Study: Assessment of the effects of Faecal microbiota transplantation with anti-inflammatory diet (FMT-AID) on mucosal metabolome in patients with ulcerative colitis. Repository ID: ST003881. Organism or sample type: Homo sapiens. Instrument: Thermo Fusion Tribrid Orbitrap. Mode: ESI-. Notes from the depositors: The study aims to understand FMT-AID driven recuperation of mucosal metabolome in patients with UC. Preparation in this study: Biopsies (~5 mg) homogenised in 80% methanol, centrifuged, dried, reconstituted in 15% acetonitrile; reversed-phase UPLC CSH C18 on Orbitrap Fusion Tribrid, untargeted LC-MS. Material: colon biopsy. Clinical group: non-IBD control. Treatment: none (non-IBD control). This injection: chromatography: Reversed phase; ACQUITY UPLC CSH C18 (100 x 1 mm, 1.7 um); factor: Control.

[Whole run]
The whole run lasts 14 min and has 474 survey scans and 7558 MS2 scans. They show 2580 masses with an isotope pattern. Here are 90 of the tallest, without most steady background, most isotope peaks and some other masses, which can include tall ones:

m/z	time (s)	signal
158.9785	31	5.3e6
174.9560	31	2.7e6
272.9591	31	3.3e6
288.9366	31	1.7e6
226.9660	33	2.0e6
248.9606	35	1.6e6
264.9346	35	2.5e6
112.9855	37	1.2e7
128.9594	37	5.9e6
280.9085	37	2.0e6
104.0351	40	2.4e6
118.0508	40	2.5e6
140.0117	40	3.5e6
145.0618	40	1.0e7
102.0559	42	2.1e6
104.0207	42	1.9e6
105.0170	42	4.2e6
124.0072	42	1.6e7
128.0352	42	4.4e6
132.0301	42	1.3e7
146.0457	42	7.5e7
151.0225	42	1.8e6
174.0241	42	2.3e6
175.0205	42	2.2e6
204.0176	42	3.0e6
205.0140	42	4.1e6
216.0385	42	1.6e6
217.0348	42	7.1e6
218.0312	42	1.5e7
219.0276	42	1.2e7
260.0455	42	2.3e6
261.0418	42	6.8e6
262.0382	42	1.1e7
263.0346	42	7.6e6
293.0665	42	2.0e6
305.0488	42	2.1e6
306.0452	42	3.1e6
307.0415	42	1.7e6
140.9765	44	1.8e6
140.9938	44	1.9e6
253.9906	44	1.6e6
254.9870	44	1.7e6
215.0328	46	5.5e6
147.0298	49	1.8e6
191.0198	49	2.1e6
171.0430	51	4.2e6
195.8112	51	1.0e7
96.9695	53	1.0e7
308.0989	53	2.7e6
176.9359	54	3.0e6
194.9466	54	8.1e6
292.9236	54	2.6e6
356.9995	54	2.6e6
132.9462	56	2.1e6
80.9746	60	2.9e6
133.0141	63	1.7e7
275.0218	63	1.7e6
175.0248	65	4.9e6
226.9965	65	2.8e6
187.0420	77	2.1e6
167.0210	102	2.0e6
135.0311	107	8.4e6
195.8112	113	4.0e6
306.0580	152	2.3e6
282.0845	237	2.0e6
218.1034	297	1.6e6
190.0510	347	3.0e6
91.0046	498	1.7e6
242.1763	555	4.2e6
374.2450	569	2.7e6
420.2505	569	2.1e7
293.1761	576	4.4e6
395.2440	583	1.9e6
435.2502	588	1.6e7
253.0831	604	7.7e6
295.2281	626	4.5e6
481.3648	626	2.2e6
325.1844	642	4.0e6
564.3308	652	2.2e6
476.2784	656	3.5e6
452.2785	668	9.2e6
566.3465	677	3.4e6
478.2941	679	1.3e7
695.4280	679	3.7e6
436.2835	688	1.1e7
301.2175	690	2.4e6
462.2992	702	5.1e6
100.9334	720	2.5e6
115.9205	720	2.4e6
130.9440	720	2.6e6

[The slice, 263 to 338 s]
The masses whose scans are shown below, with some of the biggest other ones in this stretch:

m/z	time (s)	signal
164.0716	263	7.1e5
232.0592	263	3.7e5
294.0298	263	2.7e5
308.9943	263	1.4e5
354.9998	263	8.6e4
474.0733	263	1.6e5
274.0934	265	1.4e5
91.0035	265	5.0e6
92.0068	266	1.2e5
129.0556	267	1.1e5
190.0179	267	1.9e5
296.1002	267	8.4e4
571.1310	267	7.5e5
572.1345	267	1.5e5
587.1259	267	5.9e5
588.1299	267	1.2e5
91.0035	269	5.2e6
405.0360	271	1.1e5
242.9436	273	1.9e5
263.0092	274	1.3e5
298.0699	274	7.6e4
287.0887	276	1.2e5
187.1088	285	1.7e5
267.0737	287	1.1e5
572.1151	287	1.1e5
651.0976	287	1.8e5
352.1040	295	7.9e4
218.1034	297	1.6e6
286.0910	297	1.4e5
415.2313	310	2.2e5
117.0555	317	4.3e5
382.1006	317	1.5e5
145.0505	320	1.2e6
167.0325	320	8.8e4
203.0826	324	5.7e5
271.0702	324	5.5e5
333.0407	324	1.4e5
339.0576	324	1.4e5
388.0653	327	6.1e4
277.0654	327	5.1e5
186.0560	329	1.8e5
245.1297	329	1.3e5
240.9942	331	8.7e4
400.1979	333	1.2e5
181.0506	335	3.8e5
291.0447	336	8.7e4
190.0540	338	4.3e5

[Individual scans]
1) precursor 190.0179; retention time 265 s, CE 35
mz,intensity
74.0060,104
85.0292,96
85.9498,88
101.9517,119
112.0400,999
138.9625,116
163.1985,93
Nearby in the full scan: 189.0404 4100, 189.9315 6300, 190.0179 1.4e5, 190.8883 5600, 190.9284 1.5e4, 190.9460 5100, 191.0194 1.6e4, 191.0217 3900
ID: Best ion formula, uncertain: C6H8NO4S-.
Fragment ions: m/z 74.0060 C2H4NS- (loss of C4H4O4); m/z 85.0292 C4H5O2- (loss of C2H3NO2S); m/z 112.0400 C5H6NO2- (loss of CH2O2S)

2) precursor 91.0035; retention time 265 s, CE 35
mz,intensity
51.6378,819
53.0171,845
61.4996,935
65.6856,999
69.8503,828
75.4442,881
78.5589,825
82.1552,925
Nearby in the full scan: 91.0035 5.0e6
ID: Likely inorganic or metal-containing ion. This scan alone may not settle the call.

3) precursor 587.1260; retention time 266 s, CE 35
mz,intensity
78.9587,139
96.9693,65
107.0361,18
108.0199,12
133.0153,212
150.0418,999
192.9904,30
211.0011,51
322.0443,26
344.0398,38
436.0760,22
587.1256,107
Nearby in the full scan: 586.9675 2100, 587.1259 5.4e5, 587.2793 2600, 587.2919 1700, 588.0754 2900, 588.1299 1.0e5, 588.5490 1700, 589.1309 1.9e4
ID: Tentatively Nc1ccn(C2OC(COP(=O)(O)OC3C(CO)OC(n4cnc5c(=O)[nH]c(N)nc54)C3O)C(O)C2O)c(=O)n1 or a related isomer (C19H25N8O12P, [M-H]-).
Fragment ions: m/z 78.9587 O3P-; m/z 96.9693 H2O4P-; m/z 150.0418 C5H4N5O-; m/z 211.0011 C5H8O7P-; m/z 587.1256 precursor
Candidates for C19H25N8O12P [M-H]-, with the chance of each: Nc1ccn(C2OC(COP(=O)(O)OC3C(CO)OC(n4cnc5c(=O)[nH]c(N)nc54)C3O)C(O)C2O)c(=O)n1: 0.42; Nc1ccn(C2OC(CO)C(OP(=O)(O)OCC3OC(n4cnc5c(=O)[nH]c(N)nc54)C(O)C3O)C2O)c(=O)n1: 0.24; N=c1ccn(C2OC(CO)C(O)C2OP(=O)(O)OCC2OC(n3cnc4c(O)nc(=N)[nH]c43)C(O)C2O)c(O)n1: 0.08; Nc1ccn(C2OC(COP(=O)(O)OC3C(O)C(CO)OC3n3cnc4c(=O)[nH]c(N)nc43)C(O)C2O)c(=O)n1: 0.04; Nc1ccn(C2OC(COP(=O)(O)OCC3OC(n4cnc5c(=O)[nH]c(N)nc54)C(O)C3O)C(O)C2O)c(=O)n1: 0.04; not listed: 0.18

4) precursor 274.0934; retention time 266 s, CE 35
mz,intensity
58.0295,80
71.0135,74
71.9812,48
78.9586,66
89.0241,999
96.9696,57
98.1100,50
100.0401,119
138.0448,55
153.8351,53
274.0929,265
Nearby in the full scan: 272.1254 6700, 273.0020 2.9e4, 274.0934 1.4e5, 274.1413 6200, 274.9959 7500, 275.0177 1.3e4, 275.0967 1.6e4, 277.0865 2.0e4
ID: [M-H]- of C11H17NO7; best candidate, uncertain: CC(O)=NC1C2OCC(O2)C(O)C1OC(C)C(=O)O.
Fragment ions: m/z 58.0295 C2H4NO-; m/z 71.0135 C3H3O2-; m/z 89.0241 C3H5O3- (loss of C8H11NO4); m/z 100.0401 C4H6NO2- (loss of C7H10O5); m/z 274.0929 precursor
Candidates for C11H17NO7 [M-H]-, with the chance of each: CC(O)=NC1C2OCC(O2)C(O)C1OC(C)C(=O)O: 0.62; CC(=O)NC1C2COC(O2)C(O)C1OC(C)C(=O)O: 0.06; not listed: 0.32

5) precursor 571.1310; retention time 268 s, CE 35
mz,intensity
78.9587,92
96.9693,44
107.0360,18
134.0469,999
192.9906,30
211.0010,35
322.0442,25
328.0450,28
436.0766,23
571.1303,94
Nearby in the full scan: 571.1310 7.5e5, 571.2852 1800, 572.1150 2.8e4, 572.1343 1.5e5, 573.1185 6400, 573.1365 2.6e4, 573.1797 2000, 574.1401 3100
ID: Tentatively Nc1ccn(C2OC(COP(=O)(O)OC3C(CO)OC(n4cnc5c(N)ncnc54)C3O)C(O)C2O)c(=O)n1 or a related isomer (C19H25N8O11P, [M-H]-).
Fragment ions: m/z 78.9587 O3P-; m/z 96.9693 H2O4P-; m/z 134.0469 C5H4N5-; m/z 571.1303 precursor
Candidates for C19H25N8O11P [M-H]-, with the chance of each: Nc1ccn(C2OC(COP(=O)(O)OC3C(CO)OC(n4cnc5c(N)ncnc54)C3O)C(O)C2O)c(=O)n1: 0.28; CpA, Nc1ccn(C2OC(CO)C(OP(=O)(O)OCC3OC(n4cnc5c(N)ncnc54)C(O)C3O)C2O)c(=O)n1: 0.20; Nc1ccn(C2OC(CO)C(O)C2OP(=O)(O)OCC2OC(n3cnc4c(N)ncnc43)C(O)C2O)c(=O)n1: 0.13; Nc1ccn(C2OC(COP(=O)(O)OC3C(O)C(CO)OC3n3cnc4c(N)ncnc43)C(O)C2O)c(=O)n1: 0.07; not listed: 0.32

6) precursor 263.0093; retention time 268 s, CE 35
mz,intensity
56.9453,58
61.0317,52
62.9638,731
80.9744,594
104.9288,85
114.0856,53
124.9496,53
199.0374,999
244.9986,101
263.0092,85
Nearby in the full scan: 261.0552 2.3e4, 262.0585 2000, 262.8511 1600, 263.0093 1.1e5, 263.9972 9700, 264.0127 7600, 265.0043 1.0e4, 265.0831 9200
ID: Best ion formula, uncertain: C5H13O8P2-.
Fragment ions: m/z 80.9744 H2O3P- (loss of C5H11O5P); m/z 244.9986 C5H11O7P2- (loss of H2O); m/z 263.0092 precursor

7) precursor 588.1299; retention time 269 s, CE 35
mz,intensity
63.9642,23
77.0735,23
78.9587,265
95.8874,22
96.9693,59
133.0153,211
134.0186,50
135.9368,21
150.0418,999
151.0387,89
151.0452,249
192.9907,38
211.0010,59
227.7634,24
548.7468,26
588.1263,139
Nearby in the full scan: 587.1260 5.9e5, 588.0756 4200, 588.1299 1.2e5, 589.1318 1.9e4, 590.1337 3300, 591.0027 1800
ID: Tentatively Nc1ccn(C2OC(COP(=O)(O)OC3C(CO)OC(n4cnc5c(=O)[nH]c(N)nc54)C3O)C(O)C2O)c(=O)n1 or a related isomer (C19H25N8O12P, [M-H]-). The selected precursor is its M+1 isotope peak.

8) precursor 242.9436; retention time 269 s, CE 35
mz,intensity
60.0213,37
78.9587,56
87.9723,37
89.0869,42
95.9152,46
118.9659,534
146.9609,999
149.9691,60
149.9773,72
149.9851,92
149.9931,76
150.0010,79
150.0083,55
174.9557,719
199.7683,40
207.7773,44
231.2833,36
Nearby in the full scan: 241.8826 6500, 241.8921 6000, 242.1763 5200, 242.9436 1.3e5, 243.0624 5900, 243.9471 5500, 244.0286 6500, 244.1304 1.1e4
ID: Likely inorganic or metal-containing ion.

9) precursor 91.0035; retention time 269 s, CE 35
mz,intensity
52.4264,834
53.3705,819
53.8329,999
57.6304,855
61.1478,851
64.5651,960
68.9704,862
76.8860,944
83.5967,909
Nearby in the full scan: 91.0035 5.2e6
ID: Likely inorganic or metal-containing ion. This scan alone may not settle the call.

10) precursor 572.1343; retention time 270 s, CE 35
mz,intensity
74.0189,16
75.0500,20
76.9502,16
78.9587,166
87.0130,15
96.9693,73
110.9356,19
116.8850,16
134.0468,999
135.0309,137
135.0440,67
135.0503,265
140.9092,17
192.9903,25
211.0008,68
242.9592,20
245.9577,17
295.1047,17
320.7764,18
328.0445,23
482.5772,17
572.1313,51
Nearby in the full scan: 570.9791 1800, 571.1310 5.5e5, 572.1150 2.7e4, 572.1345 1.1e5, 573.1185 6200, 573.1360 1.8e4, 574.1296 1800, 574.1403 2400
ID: Tentatively Nc1ccn(C2OC(COP(=O)(O)OC3C(CO)OC(n4cnc5c(N)ncnc54)C3O)C(O)C2O)c(=O)n1 or a related isomer (C19H25N8O11P, [M-H]-). The selected precursor is its M+1 isotope peak.

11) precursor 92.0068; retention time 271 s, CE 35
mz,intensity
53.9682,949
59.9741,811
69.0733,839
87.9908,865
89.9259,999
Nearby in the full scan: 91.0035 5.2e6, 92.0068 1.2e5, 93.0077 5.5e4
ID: Likely inorganic or metal-containing ion.

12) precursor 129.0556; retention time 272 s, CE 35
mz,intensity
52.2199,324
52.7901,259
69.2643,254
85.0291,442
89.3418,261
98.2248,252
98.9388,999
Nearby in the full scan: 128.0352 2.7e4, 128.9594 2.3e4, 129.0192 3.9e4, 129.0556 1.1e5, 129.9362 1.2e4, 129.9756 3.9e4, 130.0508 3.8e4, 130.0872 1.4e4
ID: The ion is C6H9O3-. This scan alone may not settle the call. Much of the strong signal is not assigned to this ion.

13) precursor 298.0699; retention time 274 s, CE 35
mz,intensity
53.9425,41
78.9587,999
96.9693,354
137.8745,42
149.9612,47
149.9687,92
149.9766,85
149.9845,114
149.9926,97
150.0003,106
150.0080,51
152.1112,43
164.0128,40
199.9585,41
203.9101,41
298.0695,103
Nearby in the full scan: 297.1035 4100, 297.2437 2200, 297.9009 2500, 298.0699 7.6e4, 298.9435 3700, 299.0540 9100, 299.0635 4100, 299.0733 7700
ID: Likely formula C9H18NO8P ([M-H]-, ion C9H17NO8P-). This scan alone may not settle the call.
Fragment ions: m/z 78.9587 O3P-; m/z 96.9693 H2O4P-; m/z 298.0695 precursor
Candidates for C9H18NO8P [M-H]-, with the chance of each: Phosphopantothenic acid, CC(C)(COP(=O)(O)O)C(O)C(=O)NCCC(=O)O: 0.38; not listed: 0.62

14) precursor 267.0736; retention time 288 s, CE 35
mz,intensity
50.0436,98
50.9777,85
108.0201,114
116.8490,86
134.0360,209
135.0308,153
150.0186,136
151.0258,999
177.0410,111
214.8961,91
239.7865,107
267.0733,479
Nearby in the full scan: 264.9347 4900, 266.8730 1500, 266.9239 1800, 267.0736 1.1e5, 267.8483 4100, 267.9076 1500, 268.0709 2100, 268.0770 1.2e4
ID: Likely formula C10H12N4O5 ([M-H]-, ion C10H11N4O5-). Likely class: Purine nucleosides.
Fragment ions: m/z 108.0201 C4H2N3O- (loss of C6H9NO4); m/z 134.0360 C6H4N3O- (loss of C4H7NO4); m/z 135.0308 C5H3N4O- (loss of C5H8O4); m/z 150.0186 C7H4NO3- (loss of C3H7N3O2); m/z 151.0258 C5H3N4O2- (loss of C5H8O3); m/z 177.0410 C7H5N4O2- (loss of C3H6O3); m/z 267.0733 precursor
Candidates for C10H12N4O5 [M-H]-, with the chance of each: O=c1[nH]c2cn(C3CC(O)C(CO)O3)c(=O)nc2[nH]1: 0.13; O=c1[nH]c(=O)c2ncn(C3CC(O)C(CO)O3)c2[nH]1: 0.09; O=c1ncc2[nH]c(=O)n(C3CC(O)C(CO)O3)c2[nH]1: 0.08; O=c1[nH]c(=O)n(C2CC(O)C(CO)O2)c2nc[nH]c12: 0.08; O=c1[nH]c2ncn(C3CC(O)C(CO)O3)c(=O)c2[nH]1: 0.08; not listed: 0.54

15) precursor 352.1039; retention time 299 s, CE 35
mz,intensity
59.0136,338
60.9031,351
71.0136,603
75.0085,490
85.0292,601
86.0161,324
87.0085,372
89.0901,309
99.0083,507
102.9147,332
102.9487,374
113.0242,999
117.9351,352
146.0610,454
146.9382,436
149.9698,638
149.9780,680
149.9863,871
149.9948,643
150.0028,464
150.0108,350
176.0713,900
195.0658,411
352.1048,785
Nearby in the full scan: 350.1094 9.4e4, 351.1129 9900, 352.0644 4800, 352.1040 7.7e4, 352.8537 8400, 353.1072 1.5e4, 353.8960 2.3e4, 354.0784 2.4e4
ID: Likely formula C16H19NO8 ([M-H]-, ion C16H18NO8-).
Fragment ions: m/z 59.0136 C2H3O2-; m/z 71.0136 C3H3O2-; m/z 75.0085 C2H3O3-; m/z 85.0292 C4H5O2-; m/z 87.0085 C3H3O3-; m/z 99.0083 C4H3O3-; m/z 113.0242 C5H5O3-; m/z 146.0610 C9H8NO-; m/z 176.0713 C10H10NO2- (loss of C6H8O6); m/z 195.0658 C10H11O4- (loss of C6H7NO4); m/z 352.1048 precursor
Candidates for C16H19NO8 [M-H]-, with the chance of each: O=C(O)C1OC(Oc2ccc3[nH]cc(CCO)c3c2)C(O)C(O)C1O: 0.10; not listed: 0.90

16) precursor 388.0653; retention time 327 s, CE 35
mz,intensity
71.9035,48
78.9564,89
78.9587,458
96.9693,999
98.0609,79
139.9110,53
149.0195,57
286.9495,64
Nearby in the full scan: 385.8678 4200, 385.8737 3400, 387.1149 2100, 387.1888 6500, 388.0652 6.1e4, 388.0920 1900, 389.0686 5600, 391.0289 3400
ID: The ion is C11H19NO12P-.
Fragment ions: m/z 78.9587 O3P-; m/z 96.9693 H2O4P-; m/z 98.0609 C5H8NO-

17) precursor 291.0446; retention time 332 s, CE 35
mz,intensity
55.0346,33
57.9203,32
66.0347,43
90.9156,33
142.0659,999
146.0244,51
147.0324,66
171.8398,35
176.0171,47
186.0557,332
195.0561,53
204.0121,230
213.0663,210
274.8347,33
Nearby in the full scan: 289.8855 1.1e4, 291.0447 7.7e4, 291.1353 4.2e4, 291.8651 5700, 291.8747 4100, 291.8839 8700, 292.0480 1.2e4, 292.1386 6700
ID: Likely formula C13H12N2O4S ([M-H]-, ion C13H11N2O4S-).
Fragment ions: m/z 66.0347 C4H4N-; m/z 142.0659 C10H8N- (loss of C3H3NO4S); m/z 176.0171 C9H6NOS- (loss of C4H5NO3); m/z 186.0557 C11H8NO2- (loss of C2H3NO2S); m/z 195.0561 C12H7N2O- (loss of CH4O3S); m/z 204.0121 C10H6NO2S- (loss of C3H5NO2); m/z 213.0663 C12H9N2O2- (loss of CH2O2S)

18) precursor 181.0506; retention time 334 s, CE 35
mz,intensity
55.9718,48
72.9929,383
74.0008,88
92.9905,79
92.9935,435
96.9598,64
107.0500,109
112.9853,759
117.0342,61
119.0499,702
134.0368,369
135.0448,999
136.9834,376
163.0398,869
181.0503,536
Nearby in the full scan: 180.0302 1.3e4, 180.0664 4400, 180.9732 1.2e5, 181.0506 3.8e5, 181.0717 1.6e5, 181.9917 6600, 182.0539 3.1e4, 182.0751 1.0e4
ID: The ion is C9H9O4-.
Fragment ions: m/z 72.9929 C2HO3- (loss of C7H8O); m/z 107.0500 C7H7O- (loss of C2H2O3); m/z 117.0342 C8H5O- (loss of CH2O2 + H2O); m/z 119.0499 C8H7O- (loss of CH2O3); m/z 134.0368 C8H6O2-•; m/z 135.0448 C8H7O2- (loss of CH2O2); m/z 163.0398 C9H7O3- (loss of H2O); m/z 181.0503 precursor

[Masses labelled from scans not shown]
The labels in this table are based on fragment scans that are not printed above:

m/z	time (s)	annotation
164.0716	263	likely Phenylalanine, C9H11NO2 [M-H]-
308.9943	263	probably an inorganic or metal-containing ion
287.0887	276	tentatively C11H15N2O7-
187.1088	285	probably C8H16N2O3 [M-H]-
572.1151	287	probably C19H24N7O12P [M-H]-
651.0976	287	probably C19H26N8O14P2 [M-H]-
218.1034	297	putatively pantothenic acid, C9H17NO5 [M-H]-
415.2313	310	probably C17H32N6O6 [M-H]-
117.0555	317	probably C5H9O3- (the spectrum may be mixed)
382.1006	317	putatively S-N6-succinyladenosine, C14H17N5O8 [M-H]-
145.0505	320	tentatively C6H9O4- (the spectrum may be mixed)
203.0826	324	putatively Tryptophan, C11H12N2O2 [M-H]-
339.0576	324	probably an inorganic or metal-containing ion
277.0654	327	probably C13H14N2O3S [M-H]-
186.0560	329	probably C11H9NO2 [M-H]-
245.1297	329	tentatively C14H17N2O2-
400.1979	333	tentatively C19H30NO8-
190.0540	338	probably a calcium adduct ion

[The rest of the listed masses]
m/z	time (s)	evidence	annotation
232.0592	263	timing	probably [M-H+HCOONa]- of the molecule that gives 164.0716 (likely Phenylalanine)
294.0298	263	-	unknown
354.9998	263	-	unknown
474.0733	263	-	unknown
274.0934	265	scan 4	tentatively CC(O)=NC1C2OCC(O2)C(O)C1OC(C)C(=O)O, C11H17NO7 [M-H]-
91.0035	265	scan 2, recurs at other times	probably an inorganic or metal-containing ion (perhaps background, or a peak's tail)
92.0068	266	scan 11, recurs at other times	probably an inorganic or metal-containing ion (perhaps background, or a peak's tail)
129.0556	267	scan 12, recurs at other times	probably C6H9O3- (the spectrum may be mixed) (perhaps background, or a peak's tail)
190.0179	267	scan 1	tentatively C6H8NO4S-
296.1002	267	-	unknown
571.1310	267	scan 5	tentatively Nc1ccn(C2OC(COP(=O)(O)OC3C(CO)OC(n4cnc5c(N)ncnc54)C3O)C(O)C2O)c(=O)n1 or an isomer, C19H25N8O11P [M-H]-
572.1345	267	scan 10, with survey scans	probably an isotope peak of 571.1310
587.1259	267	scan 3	tentatively Nc1ccn(C2OC(COP(=O)(O)OC3C(CO)OC(n4cnc5c(=O)[nH]c(N)nc54)C3O)C(O)C2O)c(=O)n1 or an isomer, C19H25N8O12P [M-H]-
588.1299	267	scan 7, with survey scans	probably an isotope peak of 587.1259
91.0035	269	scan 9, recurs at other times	probably an inorganic or metal-containing ion (perhaps background, or a peak's tail)
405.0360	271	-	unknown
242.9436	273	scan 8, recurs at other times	probably an inorganic or metal-containing ion (perhaps background, or a peak's tail)
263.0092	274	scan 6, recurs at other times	tentatively C5H13O8P2- (perhaps background, or a peak's tail)
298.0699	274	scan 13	probably C9H18NO8P [M-H]-
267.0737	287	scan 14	probably C10H12N4O5 [M-H]-
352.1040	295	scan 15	probably C16H19NO8 [M-H]-
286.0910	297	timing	probably [M-H+HCOONa]- of the molecule that gives 218.1034 (putatively pantothenic acid)
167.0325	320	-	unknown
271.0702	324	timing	probably [M-H+HCOONa]- of the molecule that gives 203.0826 (putatively Tryptophan)
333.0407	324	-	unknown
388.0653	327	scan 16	C11H19NO12P-
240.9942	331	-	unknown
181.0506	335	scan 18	C9H9O4-
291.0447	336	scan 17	probably C13H12N2O4S [M-H]-

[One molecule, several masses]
- At 263 s, 2 masses probably come from one molecule, likely Phenylalanine (C9H11NO2): 164.0716 [M-H]- and 232.0592 [M-H+HCOONa]-.
- At 297 s, 2 masses probably come from one molecule, putatively pantothenic acid (C9H17NO5): 218.1034 [M-H]- and 286.0910 [M-H+HCOONa]-.
- At 324 s, 2 masses probably come from one molecule, putatively Tryptophan (C11H12N2O2): 203.0826 [M-H]- and 271.0702 [M-H+HCOONa]-.